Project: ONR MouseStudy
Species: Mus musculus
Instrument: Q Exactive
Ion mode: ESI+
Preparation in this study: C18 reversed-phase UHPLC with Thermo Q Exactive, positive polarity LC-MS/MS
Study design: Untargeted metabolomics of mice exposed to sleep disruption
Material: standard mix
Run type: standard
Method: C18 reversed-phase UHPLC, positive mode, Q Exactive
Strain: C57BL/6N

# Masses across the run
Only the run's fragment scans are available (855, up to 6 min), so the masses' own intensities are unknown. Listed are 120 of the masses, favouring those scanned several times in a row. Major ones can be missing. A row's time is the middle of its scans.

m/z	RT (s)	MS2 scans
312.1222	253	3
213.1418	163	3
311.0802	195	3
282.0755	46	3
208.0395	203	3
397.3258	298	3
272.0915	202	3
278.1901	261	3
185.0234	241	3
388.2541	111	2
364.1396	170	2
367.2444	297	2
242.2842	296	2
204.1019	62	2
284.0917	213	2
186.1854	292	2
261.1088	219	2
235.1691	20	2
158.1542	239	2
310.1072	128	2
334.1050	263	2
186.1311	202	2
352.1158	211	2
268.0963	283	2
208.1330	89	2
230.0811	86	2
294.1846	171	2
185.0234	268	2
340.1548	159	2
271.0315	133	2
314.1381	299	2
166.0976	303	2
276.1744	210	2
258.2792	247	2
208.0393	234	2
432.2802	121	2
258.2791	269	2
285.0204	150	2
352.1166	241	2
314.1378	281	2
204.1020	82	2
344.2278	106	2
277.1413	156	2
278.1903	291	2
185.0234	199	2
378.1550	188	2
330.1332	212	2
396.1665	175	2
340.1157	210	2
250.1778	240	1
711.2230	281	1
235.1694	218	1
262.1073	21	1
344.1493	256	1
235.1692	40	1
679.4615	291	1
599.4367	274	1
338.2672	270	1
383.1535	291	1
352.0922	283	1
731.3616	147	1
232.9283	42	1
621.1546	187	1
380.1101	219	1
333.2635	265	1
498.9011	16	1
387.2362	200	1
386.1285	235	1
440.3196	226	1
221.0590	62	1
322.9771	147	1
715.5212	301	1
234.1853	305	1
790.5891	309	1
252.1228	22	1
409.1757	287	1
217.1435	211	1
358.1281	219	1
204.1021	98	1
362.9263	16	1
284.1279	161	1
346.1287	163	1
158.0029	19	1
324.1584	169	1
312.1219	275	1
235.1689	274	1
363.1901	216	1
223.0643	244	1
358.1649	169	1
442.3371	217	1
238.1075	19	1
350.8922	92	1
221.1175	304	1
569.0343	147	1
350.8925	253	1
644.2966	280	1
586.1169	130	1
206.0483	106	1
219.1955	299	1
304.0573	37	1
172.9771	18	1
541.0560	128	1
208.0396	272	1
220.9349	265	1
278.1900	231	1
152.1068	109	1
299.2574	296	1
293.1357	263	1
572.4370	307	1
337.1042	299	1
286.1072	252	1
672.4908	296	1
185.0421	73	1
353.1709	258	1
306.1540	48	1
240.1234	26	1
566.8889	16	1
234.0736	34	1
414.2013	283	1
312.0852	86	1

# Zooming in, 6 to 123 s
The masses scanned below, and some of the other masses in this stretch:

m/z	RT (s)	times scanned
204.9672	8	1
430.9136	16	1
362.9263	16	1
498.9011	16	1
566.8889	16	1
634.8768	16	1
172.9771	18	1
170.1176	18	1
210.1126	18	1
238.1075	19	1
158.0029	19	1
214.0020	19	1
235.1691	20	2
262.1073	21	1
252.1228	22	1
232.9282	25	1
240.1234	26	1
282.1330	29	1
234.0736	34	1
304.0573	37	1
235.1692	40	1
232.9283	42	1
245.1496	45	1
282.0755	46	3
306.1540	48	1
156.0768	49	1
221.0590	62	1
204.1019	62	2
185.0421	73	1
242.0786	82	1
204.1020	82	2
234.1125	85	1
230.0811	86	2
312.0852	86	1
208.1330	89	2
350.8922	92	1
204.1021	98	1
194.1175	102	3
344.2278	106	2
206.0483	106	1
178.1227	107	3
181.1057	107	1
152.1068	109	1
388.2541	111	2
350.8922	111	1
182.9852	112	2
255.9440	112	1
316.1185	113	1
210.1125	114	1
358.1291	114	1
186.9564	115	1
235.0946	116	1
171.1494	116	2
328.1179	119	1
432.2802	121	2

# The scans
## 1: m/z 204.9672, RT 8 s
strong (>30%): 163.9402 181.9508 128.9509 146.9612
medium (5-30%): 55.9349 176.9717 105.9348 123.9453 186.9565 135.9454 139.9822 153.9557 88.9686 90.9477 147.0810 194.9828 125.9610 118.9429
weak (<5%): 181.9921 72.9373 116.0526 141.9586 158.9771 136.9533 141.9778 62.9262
Likely inorganic or metal-containing ion.

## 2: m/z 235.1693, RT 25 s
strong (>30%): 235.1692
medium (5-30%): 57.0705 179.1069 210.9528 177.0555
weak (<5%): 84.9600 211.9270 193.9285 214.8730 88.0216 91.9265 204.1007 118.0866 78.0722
[M+H]+ of C15H22O2; a weak lead is 3,5-Ditert-butyl-4-hydroxybenzaldehyde, CC(C)(C)c1cc(C=O)cc(C(C)(C)C)c1O or something close to it.

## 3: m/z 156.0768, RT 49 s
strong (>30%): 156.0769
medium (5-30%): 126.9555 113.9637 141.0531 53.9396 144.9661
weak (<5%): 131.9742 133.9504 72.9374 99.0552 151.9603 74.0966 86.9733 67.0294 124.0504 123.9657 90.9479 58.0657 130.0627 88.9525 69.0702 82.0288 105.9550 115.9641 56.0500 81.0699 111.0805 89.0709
Tentative composition C6H10N3O2+. This scan alone may not settle the call.

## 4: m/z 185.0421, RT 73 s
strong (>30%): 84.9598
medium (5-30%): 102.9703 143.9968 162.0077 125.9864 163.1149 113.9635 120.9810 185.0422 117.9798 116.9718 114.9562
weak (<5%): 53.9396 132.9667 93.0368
The ion is C6H10NaO5+. This ion alone may not settle the call. Much of the strong signal is not assigned to this ion.

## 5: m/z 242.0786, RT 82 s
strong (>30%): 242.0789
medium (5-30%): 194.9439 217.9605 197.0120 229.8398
Tentative composition C12H13NNaO3+. This ion alone may not settle the call.

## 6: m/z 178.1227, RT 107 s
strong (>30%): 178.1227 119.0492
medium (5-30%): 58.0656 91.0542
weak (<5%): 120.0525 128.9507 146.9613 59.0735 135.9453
The ion is C11H16NO+. Class: Benzene and substituted derivatives.
Annotated peaks:
  178.1227 C11H16NO+ precursor
  119.0492 C8H7O+
  91.0542 C7H7+
  58.0656 C3H8N+
Ranked candidates for C11H16NO [M]+:
  18% (3-formylphenyl)methyl-trimethylazanium, C[N+](C)(C)Cc1cccc(C=O)c1
  18% (2-formylphenyl)methyl-trimethylazanium, C[N+](C)(C)Cc1ccccc1C=O
  16% trimethyl(phenacyl)azanium, C[N+](C)(C)CC(=O)c1ccccc1
  4% (4-formylphenyl)methyl-trimethylazanium, C[N+](C)(C)Cc1ccc(C=O)cc1
  44% not listed

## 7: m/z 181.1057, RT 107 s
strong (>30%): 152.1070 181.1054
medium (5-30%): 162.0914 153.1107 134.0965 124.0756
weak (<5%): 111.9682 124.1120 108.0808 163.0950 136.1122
The ion is C10H14NO2+. The selected precursor is its M+1 isotope peak.

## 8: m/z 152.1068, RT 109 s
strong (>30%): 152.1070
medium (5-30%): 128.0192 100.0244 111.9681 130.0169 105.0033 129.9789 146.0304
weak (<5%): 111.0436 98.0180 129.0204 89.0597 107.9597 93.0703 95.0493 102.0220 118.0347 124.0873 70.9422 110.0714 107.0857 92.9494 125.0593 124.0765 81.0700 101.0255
Tentative composition C9H14NO+. This scan alone may not settle the call.

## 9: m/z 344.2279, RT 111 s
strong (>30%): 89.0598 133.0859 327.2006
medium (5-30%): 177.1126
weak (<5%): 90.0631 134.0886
Best structure, with high confidence: heptaethylene glycol, OCCOCCOCCOCCOCCOCCOCCO (C14H30O8, [M+NH4]+). Class: Organooxygen compounds.
Annotated peaks:
  327.2006 C14H31O8+
  177.1126 C8H17O4+
  133.0859 C6H13O3+
  89.0598 C4H9O2+
Ranked candidates for C14H30O8 [M+NH4]+:
  96% heptaethylene glycol, OCCOCCOCCOCCOCCOCCOCCO
  4% not listed

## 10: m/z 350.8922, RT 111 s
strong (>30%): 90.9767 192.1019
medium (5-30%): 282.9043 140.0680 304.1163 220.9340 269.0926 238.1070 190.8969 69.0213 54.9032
Likely inorganic or metal-containing ion. This scan alone may not settle the call.

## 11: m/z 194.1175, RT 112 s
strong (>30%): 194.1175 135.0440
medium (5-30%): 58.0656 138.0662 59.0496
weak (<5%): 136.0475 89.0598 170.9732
Tentatively (4-carboxyphenyl)methyl-trimethylazanium, C[N+](C)(C)Cc1ccc(C(=O)O)cc1 (C11H16NO2, [M]+).
Annotated peaks:
  194.1175 C11H16NO2+ precursor
  135.0440 C8H7O2+
  59.0496 C3H7O+
  58.0656 C3H8N+
Ranked candidates for C11H16NO2 [M]+:
  55% (4-carboxyphenyl)methyl-trimethylazanium, C[N+](C)(C)Cc1ccc(C(=O)O)cc1
  6% (3-carboxyphenyl)methyl-trimethylazanium, C[N+](C)(C)Cc1cccc(C(=O)O)c1
  39% not listed

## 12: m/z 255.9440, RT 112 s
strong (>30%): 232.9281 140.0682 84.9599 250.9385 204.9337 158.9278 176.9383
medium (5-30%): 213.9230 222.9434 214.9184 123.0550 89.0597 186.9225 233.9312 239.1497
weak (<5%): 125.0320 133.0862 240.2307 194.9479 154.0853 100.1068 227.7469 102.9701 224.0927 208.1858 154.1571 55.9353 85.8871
Likely inorganic or metal-containing ion.

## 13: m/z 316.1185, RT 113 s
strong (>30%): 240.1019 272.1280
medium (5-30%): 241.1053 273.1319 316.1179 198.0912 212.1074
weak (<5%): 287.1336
Tentative composition C17H18NO5+.
Annotated peaks:
  316.1179 C17H18NO5+ precursor
  272.1280 C16H18NO3+
  240.1019 C15H14NO2+
  212.1074 C14H14NO+
  198.0912 C13H12NO+

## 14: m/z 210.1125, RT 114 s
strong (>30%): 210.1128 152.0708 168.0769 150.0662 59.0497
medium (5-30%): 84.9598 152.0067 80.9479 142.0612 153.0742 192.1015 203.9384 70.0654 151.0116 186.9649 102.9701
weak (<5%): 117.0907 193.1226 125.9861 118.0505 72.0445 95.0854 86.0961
The ion is C11H16NO3+. This scan alone may not settle the call.

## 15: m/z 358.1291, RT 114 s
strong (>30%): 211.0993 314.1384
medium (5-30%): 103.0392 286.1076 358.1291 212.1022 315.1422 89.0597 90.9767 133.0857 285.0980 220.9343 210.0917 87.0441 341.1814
Tentative composition C19H20NO6+. This ion alone may not settle the call.
Annotated peaks:
  358.1291 C19H20NO6+ precursor
  314.1384 C18H20NO4+
  286.1076 C16H16NO4+
  211.0993 C14H13NO+•
  210.0917 C14H12NO+
  133.0857 C6H13O3+
  103.0392 C4H7O3+
  89.0597 C4H9O2+
  87.0441 C4H7O2+

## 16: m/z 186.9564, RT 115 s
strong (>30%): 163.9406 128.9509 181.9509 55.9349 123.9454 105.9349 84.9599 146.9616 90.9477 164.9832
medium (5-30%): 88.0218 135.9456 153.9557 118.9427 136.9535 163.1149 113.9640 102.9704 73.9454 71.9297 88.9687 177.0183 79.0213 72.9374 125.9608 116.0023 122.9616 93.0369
Likely inorganic or metal-containing ion.

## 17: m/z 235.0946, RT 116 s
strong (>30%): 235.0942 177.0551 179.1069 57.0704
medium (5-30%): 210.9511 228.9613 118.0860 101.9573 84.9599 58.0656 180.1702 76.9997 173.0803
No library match. No formula scored well. By mass alone: 118.0860 C5H12NO2+, 58.0656 C3H8N+, 57.0704 C4H9+.

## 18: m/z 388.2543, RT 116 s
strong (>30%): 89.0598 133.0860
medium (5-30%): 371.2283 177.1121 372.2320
Likely Octaethylene glycol, OCCOCCOCCOCCOCCOCCOCCOCCO (C16H34O9, [M+NH4]+). Class: Organooxygen compounds.
Annotated peaks:
  371.2283 C16H35O9+
  177.1121 C8H17O4+
  133.0860 C6H13O3+
  89.0598 C4H9O2+
Ranked candidates for C16H34O9 [M+NH4]+:
  90% Octaethylene glycol, OCCOCCOCCOCCOCCOCCOCCOCCO
  10% not listed

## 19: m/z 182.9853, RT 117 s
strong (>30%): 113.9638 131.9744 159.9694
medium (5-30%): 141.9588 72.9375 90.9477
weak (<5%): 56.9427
Likely inorganic or metal-containing ion.

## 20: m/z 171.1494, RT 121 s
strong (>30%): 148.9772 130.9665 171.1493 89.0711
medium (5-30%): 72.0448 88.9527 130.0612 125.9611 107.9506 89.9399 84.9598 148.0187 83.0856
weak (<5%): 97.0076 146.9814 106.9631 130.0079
Tentative composition C9H19N2O+. Much of the strong signal is not assigned to this ion.

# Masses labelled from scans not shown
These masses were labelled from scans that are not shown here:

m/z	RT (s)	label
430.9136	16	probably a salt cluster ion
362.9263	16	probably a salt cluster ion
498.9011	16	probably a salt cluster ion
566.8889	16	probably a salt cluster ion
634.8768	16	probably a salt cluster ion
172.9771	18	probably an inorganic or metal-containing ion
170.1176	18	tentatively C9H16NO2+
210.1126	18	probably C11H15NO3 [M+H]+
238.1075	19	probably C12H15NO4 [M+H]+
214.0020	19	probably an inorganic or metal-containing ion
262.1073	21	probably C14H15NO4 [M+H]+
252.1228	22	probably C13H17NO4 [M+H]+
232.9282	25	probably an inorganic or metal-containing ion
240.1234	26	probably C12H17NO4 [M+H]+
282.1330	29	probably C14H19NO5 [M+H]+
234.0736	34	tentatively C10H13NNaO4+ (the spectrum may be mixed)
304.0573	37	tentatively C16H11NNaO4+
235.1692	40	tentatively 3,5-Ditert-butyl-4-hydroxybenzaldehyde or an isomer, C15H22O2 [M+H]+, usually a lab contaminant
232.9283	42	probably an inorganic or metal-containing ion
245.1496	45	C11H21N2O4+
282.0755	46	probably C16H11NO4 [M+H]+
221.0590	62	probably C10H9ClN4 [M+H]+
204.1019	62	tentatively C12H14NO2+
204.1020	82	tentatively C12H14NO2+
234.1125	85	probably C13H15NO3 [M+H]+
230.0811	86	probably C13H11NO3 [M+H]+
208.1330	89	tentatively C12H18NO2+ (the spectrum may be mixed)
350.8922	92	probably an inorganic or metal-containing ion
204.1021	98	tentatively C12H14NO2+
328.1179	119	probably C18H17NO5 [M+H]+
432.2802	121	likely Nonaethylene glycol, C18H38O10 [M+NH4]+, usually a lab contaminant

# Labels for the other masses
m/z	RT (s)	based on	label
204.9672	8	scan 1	probably an inorganic or metal-containing ion
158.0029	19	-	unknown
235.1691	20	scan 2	tentatively 3,5-Ditert-butyl-4-hydroxybenzaldehyde or an isomer, C15H22O2 [M+H]+, usually a lab contaminant
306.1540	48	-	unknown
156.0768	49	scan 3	tentatively C6H10N3O2+
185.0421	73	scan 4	probably C6H10NaO5+ (the spectrum may be mixed)
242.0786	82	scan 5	tentatively C12H13NNaO3+
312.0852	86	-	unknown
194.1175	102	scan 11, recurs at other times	tentatively (4-carboxyphenyl)methyl-trimethylazanium, C11H16NO2 [M]+, usually a lab contaminant (perhaps background, or a peak's tail)
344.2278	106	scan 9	heptaethylene glycol, C14H30O8 [M+NH4]+, usually a lab contaminant
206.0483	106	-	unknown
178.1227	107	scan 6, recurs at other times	C11H16NO+ (perhaps background, or a peak's tail)
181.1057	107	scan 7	perhaps an isotope peak of C10H14NO2+
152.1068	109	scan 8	tentatively C9H14NO+
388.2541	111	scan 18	likely Octaethylene glycol, C16H34O9 [M+NH4]+, usually a lab contaminant
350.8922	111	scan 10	probably an inorganic or metal-containing ion
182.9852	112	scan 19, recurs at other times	probably an inorganic or metal-containing ion (perhaps background, or a peak's tail)
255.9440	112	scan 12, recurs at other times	probably an inorganic or metal-containing ion (perhaps background, or a peak's tail)
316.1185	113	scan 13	tentatively C17H18NO5+
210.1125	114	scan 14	probably C11H16NO3+
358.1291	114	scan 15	tentatively C19H20NO6+
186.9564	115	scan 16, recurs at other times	probably an inorganic or metal-containing ion (perhaps background, or a peak's tail)
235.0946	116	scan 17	unknown
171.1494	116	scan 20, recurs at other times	tentatively C9H19N2O+ (the spectrum may be mixed) (perhaps background, or a peak's tail)